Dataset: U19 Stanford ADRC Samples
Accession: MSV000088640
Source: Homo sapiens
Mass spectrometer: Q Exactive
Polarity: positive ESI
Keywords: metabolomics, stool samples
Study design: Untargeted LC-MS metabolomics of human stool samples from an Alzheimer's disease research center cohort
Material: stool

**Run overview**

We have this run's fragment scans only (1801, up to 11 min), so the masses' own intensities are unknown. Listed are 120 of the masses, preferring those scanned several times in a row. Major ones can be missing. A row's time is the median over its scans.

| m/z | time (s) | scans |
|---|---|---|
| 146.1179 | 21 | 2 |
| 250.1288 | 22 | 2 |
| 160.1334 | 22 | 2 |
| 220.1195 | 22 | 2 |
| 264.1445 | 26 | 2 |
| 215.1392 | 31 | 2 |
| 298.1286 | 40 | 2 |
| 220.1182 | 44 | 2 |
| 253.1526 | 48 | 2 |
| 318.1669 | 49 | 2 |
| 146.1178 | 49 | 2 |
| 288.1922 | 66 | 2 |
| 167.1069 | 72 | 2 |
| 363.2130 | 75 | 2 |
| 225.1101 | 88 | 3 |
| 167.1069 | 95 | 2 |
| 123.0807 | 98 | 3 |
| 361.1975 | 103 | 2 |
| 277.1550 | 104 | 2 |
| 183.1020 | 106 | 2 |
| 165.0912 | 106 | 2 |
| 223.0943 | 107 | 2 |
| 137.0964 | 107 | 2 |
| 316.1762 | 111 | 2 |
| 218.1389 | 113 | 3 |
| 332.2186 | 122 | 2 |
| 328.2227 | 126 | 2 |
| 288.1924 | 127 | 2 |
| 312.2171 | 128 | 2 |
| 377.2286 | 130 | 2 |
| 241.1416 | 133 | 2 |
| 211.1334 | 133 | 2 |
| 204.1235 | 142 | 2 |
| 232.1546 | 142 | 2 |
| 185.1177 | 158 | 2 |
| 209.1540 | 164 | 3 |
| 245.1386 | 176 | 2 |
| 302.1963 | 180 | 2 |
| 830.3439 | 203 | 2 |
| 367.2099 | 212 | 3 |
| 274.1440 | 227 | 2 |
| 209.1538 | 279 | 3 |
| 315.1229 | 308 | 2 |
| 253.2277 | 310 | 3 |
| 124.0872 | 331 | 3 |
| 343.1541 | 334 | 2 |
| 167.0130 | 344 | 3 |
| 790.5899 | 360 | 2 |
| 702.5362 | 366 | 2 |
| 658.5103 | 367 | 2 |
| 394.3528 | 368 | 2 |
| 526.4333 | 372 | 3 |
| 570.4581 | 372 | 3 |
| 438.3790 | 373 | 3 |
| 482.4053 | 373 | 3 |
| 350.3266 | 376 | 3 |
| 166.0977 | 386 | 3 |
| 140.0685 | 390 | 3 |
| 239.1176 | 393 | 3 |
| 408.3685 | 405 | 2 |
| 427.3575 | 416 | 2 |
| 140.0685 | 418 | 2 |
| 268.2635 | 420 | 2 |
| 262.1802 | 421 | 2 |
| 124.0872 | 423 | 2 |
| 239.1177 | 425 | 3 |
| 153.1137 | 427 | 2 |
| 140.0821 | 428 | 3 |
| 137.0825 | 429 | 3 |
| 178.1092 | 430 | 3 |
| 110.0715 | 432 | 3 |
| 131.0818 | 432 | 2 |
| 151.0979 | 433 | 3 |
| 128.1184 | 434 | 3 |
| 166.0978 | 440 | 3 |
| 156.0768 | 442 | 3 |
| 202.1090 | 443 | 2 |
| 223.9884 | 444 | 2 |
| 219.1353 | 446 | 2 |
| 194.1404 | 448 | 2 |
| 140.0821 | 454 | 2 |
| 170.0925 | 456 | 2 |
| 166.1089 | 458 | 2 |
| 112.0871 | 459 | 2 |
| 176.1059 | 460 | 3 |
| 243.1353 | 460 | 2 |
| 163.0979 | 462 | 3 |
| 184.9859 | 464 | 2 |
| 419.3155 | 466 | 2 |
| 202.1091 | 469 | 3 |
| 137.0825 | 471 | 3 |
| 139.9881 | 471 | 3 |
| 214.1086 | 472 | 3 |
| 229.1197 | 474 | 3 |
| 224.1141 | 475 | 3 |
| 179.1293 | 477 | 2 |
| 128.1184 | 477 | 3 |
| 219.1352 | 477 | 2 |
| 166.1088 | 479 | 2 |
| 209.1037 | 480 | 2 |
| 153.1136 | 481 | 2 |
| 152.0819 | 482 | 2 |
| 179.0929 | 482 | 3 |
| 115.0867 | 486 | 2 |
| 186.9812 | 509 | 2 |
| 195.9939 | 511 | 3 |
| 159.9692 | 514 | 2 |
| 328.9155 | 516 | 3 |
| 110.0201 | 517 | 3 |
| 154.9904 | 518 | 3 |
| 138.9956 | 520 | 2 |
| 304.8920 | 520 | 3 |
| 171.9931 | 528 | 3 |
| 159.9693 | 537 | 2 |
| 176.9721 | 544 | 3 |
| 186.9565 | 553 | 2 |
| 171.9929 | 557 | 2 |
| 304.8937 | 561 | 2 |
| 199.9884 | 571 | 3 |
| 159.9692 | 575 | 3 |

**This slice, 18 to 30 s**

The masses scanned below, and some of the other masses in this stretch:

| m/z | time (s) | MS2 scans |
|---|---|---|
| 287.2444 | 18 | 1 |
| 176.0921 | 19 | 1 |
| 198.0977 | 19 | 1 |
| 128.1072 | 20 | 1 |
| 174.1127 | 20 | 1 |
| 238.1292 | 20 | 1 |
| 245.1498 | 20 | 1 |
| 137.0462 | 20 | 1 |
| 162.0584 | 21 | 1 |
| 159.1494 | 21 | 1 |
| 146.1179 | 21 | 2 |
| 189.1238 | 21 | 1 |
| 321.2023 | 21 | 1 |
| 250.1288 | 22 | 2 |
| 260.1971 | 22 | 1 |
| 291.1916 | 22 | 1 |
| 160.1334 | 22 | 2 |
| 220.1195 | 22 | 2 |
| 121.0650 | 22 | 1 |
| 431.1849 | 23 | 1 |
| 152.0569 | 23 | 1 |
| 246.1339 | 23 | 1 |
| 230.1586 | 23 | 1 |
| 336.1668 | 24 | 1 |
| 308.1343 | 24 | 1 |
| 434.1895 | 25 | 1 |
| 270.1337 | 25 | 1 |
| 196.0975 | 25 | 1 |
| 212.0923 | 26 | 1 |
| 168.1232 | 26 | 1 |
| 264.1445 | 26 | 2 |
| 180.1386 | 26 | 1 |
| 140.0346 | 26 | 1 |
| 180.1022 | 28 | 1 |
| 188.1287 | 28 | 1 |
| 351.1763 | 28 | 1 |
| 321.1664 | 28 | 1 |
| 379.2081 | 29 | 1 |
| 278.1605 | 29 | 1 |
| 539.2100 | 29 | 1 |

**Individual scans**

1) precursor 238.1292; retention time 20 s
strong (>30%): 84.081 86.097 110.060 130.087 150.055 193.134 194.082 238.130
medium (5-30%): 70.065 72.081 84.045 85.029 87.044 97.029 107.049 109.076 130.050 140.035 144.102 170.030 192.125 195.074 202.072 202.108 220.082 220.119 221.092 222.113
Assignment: Ion formula probably C10H16N5O2+. This ion alone may not settle the call. Confidence 0.55.
Peaks: m/z 238.130 C10H16N5O2+ precursor; m/z 202.108 C10H12N5+ (2 H2O lost); m/z 195.074 C7H9N5O2+•; m/z 192.125 C9H14N5+ (CH2O2 lost); m/z 150.055 C8H8NO2+ (C2H8N4 lost); m/z 144.102 C7H14NO2+ (C3H2N4 lost); m/z 130.087 C6H12NO2+; m/z 110.060 C6H8NO+; m/z 109.076 C6H9N2+; m/z 107.049 C7H7O+; m/z 97.029 C5H5O2+; m/z 87.044 C4H7O2+; m/z 86.097 C5H12N+; m/z 85.029 C4H5O2+; m/z 84.081 C5H10N+; m/z 84.045 C4H6NO+; m/z 72.081 C4H10N+; m/z 70.065 C4H8N+

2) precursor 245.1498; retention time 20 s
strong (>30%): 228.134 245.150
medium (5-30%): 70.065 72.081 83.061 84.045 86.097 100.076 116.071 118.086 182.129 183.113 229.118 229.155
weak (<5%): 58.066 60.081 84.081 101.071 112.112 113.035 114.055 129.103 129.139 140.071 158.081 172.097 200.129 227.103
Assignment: C11H21N2O4+; most likely C11H20N2O4 as [M+H]+. No structure assigned. Confidence 0.74. Class: Carboxylic acids and derivatives.
Peaks: m/z 245.150 C11H21N2O4+ precursor; m/z 229.118 C10H17N2O4+ (CH4 lost); m/z 200.129 C10H18NO3+ (CH3NO lost); m/z 183.113 C9H15N2O2+ (C2H6O2 lost); m/z 172.097 C8H14NO3+ (C3H7NO lost); m/z 158.081 C7H12NO3+ (C4H9NO lost); m/z 140.071 C7H10NO2+; m/z 129.139 C7H17N2+; m/z 129.103 C6H13N2O+; m/z 118.086 C5H12NO2+; m/z 116.071 C5H10NO2+; m/z 114.055 C5H8NO2+; m/z 113.035 C4H5N2O2+; m/z 112.112 C7H14N+; m/z 101.071 C4H9N2O+; m/z 100.076 C5H10NO+; m/z 86.097 C5H12N+; m/z 84.081 C5H10N+; m/z 84.045 C4H6NO+; m/z 83.061 C4H7N2+; m/z 72.081 C4H10N+; m/z 70.065 C4H8N+; m/z 60.081 C3H10N+; m/z 58.066 C3H8N+

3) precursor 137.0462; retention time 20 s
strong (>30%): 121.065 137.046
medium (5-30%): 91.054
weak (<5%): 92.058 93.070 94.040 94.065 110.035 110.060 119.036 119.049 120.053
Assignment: Ion formula C5H5N4O+; adduct and structure open.

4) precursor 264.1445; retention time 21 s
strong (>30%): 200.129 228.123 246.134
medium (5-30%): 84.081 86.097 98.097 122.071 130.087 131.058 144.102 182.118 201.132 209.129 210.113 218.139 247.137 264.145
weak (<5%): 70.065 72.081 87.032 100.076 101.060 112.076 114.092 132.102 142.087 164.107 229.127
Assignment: C11H22NO6+; most likely C11H21NO6 as [M+H]+. No structure assigned. Confidence 0.97. Class: Carboxylic acids and derivatives.
Possible structures for C11H21NO6 [M+H]+ (probability): CC(C)CC(NCC(=O)C(O)C(O)CO)C(=O)O: 19%; CC(C)CC(NCC1(O)OCC(O)C1O)C(=O)O (in silico): 6%; other: 75%
Peaks: m/z 264.145 C11H22NO6+ precursor; m/z 246.134 C11H20NO5+ (H2O lost); m/z 228.123 C11H18NO4+ (2 H2O lost); m/z 218.139 C10H20NO4+ (CH2O2 lost); m/z 210.113 C11H16NO3+ (3 H2O lost); m/z 200.129 C10H18NO3+ (CH2O2 + H2O lost); m/z 182.118 C10H16NO2+; m/z 164.107 C10H14NO+; m/z 144.102 C7H14NO2+; m/z 132.102 C6H14NO2+; m/z 130.087 C6H12NO2+; m/z 98.097 C6H12N+; m/z 86.097 C5H12N+; m/z 84.081 C5H10N+

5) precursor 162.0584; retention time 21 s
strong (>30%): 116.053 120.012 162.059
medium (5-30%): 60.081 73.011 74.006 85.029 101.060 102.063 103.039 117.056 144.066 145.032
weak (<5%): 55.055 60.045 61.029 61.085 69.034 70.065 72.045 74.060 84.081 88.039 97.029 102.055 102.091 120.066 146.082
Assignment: C6H12NO2S+; most likely C6H11NO2S as [M+H]+. No structure assigned. Confidence 0.83. Class: Carboxylic acids and derivatives.
Possible structures for C6H11NO2S [M+H]+ (probability): S-allyl-L-cysteine, C=CCSCC(N)C(=O)O: 31%; 6-methylthiomorpholine-3-carboxylic acid, CC1CNC(C(=O)O)CS1: 4%; other: 65%
Peaks: m/z 162.059 C6H12NO2S+ precursor; m/z 145.032 C6H9O2S+ (NH3 lost); m/z 120.012 C3H6NO2S+ (C3H6 lost); m/z 116.053 C5H10NS+ (CH2O2 lost); m/z 102.091 C5H12NO+ (COS lost); m/z 101.060 C5H9O2+ (CH3NS lost); m/z 97.029 C5H5O2+; m/z 88.039 C3H6NO2+ (C3H6S lost); m/z 85.029 C4H5O2+ (C2H7NS lost); m/z 74.006 C2H4NS+ (C4H8O2 lost); m/z 73.011 C3H5S+ (C3H7NO2 lost); m/z 70.065 C4H8N+ (C2H4O2S lost); m/z 69.034 C4H5O+ (C2H7NOS lost); m/z 60.081 C3H10N+

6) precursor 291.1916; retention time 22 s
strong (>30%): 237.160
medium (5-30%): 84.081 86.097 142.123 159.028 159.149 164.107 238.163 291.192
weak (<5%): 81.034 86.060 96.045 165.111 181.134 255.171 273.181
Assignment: Ion formula probably C13H27N2O5+. Confidence 0.51.
Possible structures for C13H26N2O5 [M+H]+ (probability): CCC(=O)NCCCCCNCC(=O)C(O)C(O)CO (in silico): 13%; other: 87%
Peaks: m/z 291.192 C13H27N2O5+ precursor; m/z 237.160 C13H21N2O2+ (3 H2O lost); m/z 164.107 C10H14NO+; m/z 159.149 C8H19N2O+; m/z 142.123 C8H16NO+; m/z 86.097 C5H12N+; m/z 84.081 C5H10N+

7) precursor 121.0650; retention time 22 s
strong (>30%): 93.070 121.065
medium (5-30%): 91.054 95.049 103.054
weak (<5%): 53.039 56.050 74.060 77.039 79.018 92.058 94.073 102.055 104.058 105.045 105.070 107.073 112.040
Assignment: Ion formula C8H9O+; adduct and structure open. Confidence 1.00.
Peaks: m/z 121.065 C8H9O+ precursor; m/z 103.054 C8H7+ (H2O lost); m/z 95.049 C6H7O+ (C2H2 lost); m/z 93.070 C7H9+ (CO lost); m/z 91.054 C7H7+ (CH2O lost)

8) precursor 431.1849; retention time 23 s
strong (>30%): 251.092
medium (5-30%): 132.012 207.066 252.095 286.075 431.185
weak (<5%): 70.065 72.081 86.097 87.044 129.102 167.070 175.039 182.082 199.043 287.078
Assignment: Candidate ion formulas, none certain: C19H31N2O7S+, score 0.69. Assuming C19H31N2O7S+: peaks explained: 286.075 C12H16NO5S+, 251.092 C13H15O5+, 207.066 C11H11O4+, 182.082 C9H12NO3+, 167.070 C9H11O3+, 132.012 C4H6NO2S+.

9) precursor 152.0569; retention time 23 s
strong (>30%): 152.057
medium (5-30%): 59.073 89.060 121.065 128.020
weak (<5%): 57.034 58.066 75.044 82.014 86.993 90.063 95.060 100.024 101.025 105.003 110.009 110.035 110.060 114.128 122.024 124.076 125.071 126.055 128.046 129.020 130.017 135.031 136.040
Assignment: Ion formula C5H6N5O+; adduct and structure open.

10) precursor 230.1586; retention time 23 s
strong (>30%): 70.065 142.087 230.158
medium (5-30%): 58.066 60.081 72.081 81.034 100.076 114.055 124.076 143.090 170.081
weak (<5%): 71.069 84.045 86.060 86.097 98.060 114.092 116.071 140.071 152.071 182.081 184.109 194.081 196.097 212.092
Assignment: Small ions: 114.092 C6H12NO+, 100.076 C5H10NO+, 98.060 C5H8NO+, 72.081 C4H10N+, 70.065 C4H8N+, 60.081 C3H10N+, 58.066 C3H8N+. Often a marker: 70.065 (proline immonium); isomers are possible.

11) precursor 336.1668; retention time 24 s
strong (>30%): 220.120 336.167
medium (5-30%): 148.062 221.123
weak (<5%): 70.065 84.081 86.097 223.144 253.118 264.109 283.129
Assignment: C15H22N5O4+; most likely C15H21N5O4 as [M+H]+. No structure assigned. Confidence 0.91. Class: Purine nucleosides.
Peaks: m/z 336.167 C15H22N5O4+ precursor; m/z 220.120 C10H14N5O+; m/z 148.062 C6H6N5+

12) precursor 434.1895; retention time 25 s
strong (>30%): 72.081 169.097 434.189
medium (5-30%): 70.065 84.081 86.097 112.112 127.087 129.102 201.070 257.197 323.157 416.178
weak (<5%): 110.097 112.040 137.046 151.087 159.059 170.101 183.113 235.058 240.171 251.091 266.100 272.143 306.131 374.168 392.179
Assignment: C17H32N5O4S2+; most likely C17H31N5O4S2 as [M+H]+. No structure assigned. Confidence 0.86. Class: Carboxylic acids and derivatives.
Peaks: m/z 434.189 C17H32N5O4S2+ precursor; m/z 416.178 C17H30N5O3S2+ (H2O lost); m/z 392.179 C15H30N5O3S2+ (C2H2O lost); m/z 374.168 C15H28N5O2S2+ (C2H4O2 lost); m/z 323.157 C12H27N4O2S2+; m/z 306.131 C12H24N3O2S2+; m/z 272.143 C12H22N3O2S+; m/z 266.100 C9H20N3O2S2+; m/z 257.197 C12H25N4O2+; m/z 240.171 C12H22N3O2+; m/z 183.113 C9H15N2O2+; m/z 169.097 C8H13N2O2+; m/z 159.059 C6H11N2OS+; m/z 151.087 C8H11N2O+; m/z 129.102 C6H13N2O+; m/z 127.087 C6H11N2O+; m/z 112.112 C7H14N+; m/z 112.040 C5H6NO2+; m/z 110.097 C7H12N+; m/z 86.097 C5H12N+; m/z 84.081 C5H10N+; m/z 72.081 C4H10N+; m/z 70.065 C4H8N+

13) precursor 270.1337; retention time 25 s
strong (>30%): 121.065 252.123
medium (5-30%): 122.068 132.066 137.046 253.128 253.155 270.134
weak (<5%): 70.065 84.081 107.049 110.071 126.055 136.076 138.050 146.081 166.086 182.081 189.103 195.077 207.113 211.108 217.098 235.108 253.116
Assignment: C13H20NO5+; most likely C13H19NO5 as [M+H]+. No structure assigned. Confidence 0.95.
Peaks: m/z 270.134 C13H20NO5+ precursor; m/z 252.123 C13H18NO4+ (H2O lost); m/z 166.086 C9H12NO2+; m/z 132.066 C5H10NO3+; m/z 121.065 C8H9O+; m/z 84.081 C5H10N+; m/z 70.065 C4H8N+

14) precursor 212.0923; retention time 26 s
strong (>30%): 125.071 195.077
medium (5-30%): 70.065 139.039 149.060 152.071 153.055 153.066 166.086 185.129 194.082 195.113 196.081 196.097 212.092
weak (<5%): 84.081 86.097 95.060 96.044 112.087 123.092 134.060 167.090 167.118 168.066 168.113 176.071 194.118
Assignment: Ion formula probably C10H14NO4+. Some main peaks are unassigned, so the spectrum may be mixed.

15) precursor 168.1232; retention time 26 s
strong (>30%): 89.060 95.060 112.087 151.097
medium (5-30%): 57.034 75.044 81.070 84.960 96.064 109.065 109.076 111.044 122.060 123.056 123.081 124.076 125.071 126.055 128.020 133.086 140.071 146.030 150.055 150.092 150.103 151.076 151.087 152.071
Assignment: C6H18NO4+; most likely C6H14O4 as [M+NH4]+. No structure assigned. Some main peaks are unassigned, so the spectrum may be mixed.

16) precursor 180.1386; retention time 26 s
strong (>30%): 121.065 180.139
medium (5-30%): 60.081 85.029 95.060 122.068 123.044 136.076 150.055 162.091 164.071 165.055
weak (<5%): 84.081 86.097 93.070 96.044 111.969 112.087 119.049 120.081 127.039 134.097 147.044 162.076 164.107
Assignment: Likely Candicine, C[N+](C)(C)CCc1ccc(O)cc1 (C11H18NO, [M]+). Confidence 0.78. Class: Benzene and substituted derivatives.
Possible structures for C11H18NO [M]+ (probability): Candicine, C[N+](C)(C)CCc1ccc(O)cc1: 78%; other: 22%
Peaks: m/z 180.139 C11H18NO+ precursor; m/z 164.107 C10H14NO+ (CH4 lost); m/z 136.076 C8H10NO+ (C3H8 lost); m/z 121.065 C8H9O+ from *CCc1ccc(O)cc1; m/z 60.081 C3H10N+ protonated trimethylamine

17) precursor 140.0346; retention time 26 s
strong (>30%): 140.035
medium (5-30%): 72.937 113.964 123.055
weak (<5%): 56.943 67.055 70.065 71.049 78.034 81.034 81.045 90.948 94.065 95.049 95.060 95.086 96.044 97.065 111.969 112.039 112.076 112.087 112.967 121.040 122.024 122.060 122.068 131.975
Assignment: Ion formula probably C6H6NO3+.

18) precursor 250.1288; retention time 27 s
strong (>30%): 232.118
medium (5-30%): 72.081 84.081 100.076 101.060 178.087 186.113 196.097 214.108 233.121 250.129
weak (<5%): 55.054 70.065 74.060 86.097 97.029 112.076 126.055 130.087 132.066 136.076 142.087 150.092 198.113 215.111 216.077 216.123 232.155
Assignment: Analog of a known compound (CC(CO)NC(C=O)C(O)C(O)C(O)CO); mass difference +12.0000, +C. Likely C10H19NO6, observed as [M+H]+. The scaffold is a hypothesis.
Peaks: m/z 250.129 C10H20NO6+ precursor; m/z 232.118 C10H18NO5+ (H2O lost); m/z 214.108 C10H16NO4+ (2 H2O lost); m/z 196.097 C10H14NO3+ (3 H2O lost); m/z 186.113 C9H16NO3+ (CH2O2 + H2O lost); m/z 178.087 C10H12NO2+; m/z 150.092 C9H12NO+; m/z 142.087 C7H12NO2+; m/z 136.076 C8H10NO+; m/z 130.087 C6H12NO2+; m/z 126.055 C6H8NO2+; m/z 112.076 C6H10NO+; m/z 100.076 C5H10NO+; m/z 97.029 C5H5O2+; m/z 84.081 C5H10N+; m/z 70.065 C4H8N+

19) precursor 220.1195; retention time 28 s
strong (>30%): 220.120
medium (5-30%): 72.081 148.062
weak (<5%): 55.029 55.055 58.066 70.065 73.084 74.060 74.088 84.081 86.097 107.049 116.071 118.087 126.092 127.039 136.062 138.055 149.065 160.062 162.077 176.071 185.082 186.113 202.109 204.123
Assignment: Ion formula C10H14N5O+; adduct and structure open. Confidence 0.99.
Peaks: m/z 220.120 C10H14N5O+ precursor; m/z 202.109 C10H12N5+ (H2O lost); m/z 185.082 C10H9N4+ (H2O + NH3 lost); m/z 160.062 C7H6N5+ (C3H8O lost); m/z 148.062 C6H6N5+ (C4H8O lost); m/z 136.062 C5H6N5+ (C5H8O lost); m/z 74.060 C3H8NO+; m/z 72.081 C4H10N+

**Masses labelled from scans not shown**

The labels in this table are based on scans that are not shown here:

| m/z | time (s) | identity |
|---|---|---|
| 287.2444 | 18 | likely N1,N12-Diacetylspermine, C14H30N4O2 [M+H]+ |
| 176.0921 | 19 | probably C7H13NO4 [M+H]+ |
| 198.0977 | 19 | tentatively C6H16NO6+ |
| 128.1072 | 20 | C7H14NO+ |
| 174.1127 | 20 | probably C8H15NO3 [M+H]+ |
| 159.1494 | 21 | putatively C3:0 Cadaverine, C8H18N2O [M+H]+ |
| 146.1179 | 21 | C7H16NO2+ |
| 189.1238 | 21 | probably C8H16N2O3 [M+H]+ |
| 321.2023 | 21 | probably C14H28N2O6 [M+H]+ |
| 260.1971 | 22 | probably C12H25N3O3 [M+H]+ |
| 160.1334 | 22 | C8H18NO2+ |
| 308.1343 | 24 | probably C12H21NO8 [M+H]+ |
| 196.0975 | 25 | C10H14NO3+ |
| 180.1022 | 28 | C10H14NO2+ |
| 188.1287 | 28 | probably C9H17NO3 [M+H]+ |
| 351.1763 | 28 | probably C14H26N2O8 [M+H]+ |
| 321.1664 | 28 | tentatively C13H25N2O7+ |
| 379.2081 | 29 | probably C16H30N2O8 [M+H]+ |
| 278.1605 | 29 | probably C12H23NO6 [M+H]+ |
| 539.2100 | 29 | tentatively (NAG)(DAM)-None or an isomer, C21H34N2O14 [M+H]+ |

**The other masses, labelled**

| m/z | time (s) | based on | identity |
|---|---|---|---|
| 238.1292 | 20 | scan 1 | tentatively C10H16N5O2+ |
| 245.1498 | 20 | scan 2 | probably C11H20N2O4 [M+H]+ |
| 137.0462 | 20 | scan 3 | probably C5H5N4O+ |
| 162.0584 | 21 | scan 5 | probably C6H11NO2S [M+H]+ |
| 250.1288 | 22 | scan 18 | probably C10H19NO6 [M+H]+ |
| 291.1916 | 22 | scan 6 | tentatively C13H27N2O5+ |
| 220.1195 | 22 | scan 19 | C10H14N5O+ |
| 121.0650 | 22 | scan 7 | C8H9O+ |
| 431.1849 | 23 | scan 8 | unknown |
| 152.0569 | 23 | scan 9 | probably C5H6N5O+ |
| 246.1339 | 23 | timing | probably [M+H-H2O]+ of the molecule that gives 264.1445 (C11H21NO6) |
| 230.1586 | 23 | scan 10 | unknown |
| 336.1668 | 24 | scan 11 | probably C15H21N5O4 [M+H]+ |
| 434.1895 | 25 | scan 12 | probably C17H31N5O4S2 [M+H]+ |
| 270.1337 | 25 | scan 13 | probably C13H19NO5 [M+H]+ |
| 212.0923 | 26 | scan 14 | tentatively C10H14NO4+ (the spectrum may be mixed) |
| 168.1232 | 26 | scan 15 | probably C6H14O4 [M+NH4]+ (the spectrum may be mixed) |
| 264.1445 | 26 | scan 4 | probably C11H21NO6 [M+H]+ |
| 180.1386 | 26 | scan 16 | likely Candicine, C11H18NO [M]+ |
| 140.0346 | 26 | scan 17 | tentatively C6H6NO3+ |

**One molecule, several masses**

- At 26 s, 2 masses probably come from one molecule, C11H21NO6: 264.1445 [M+H]+ and 246.1339 [M+H-H2O]+.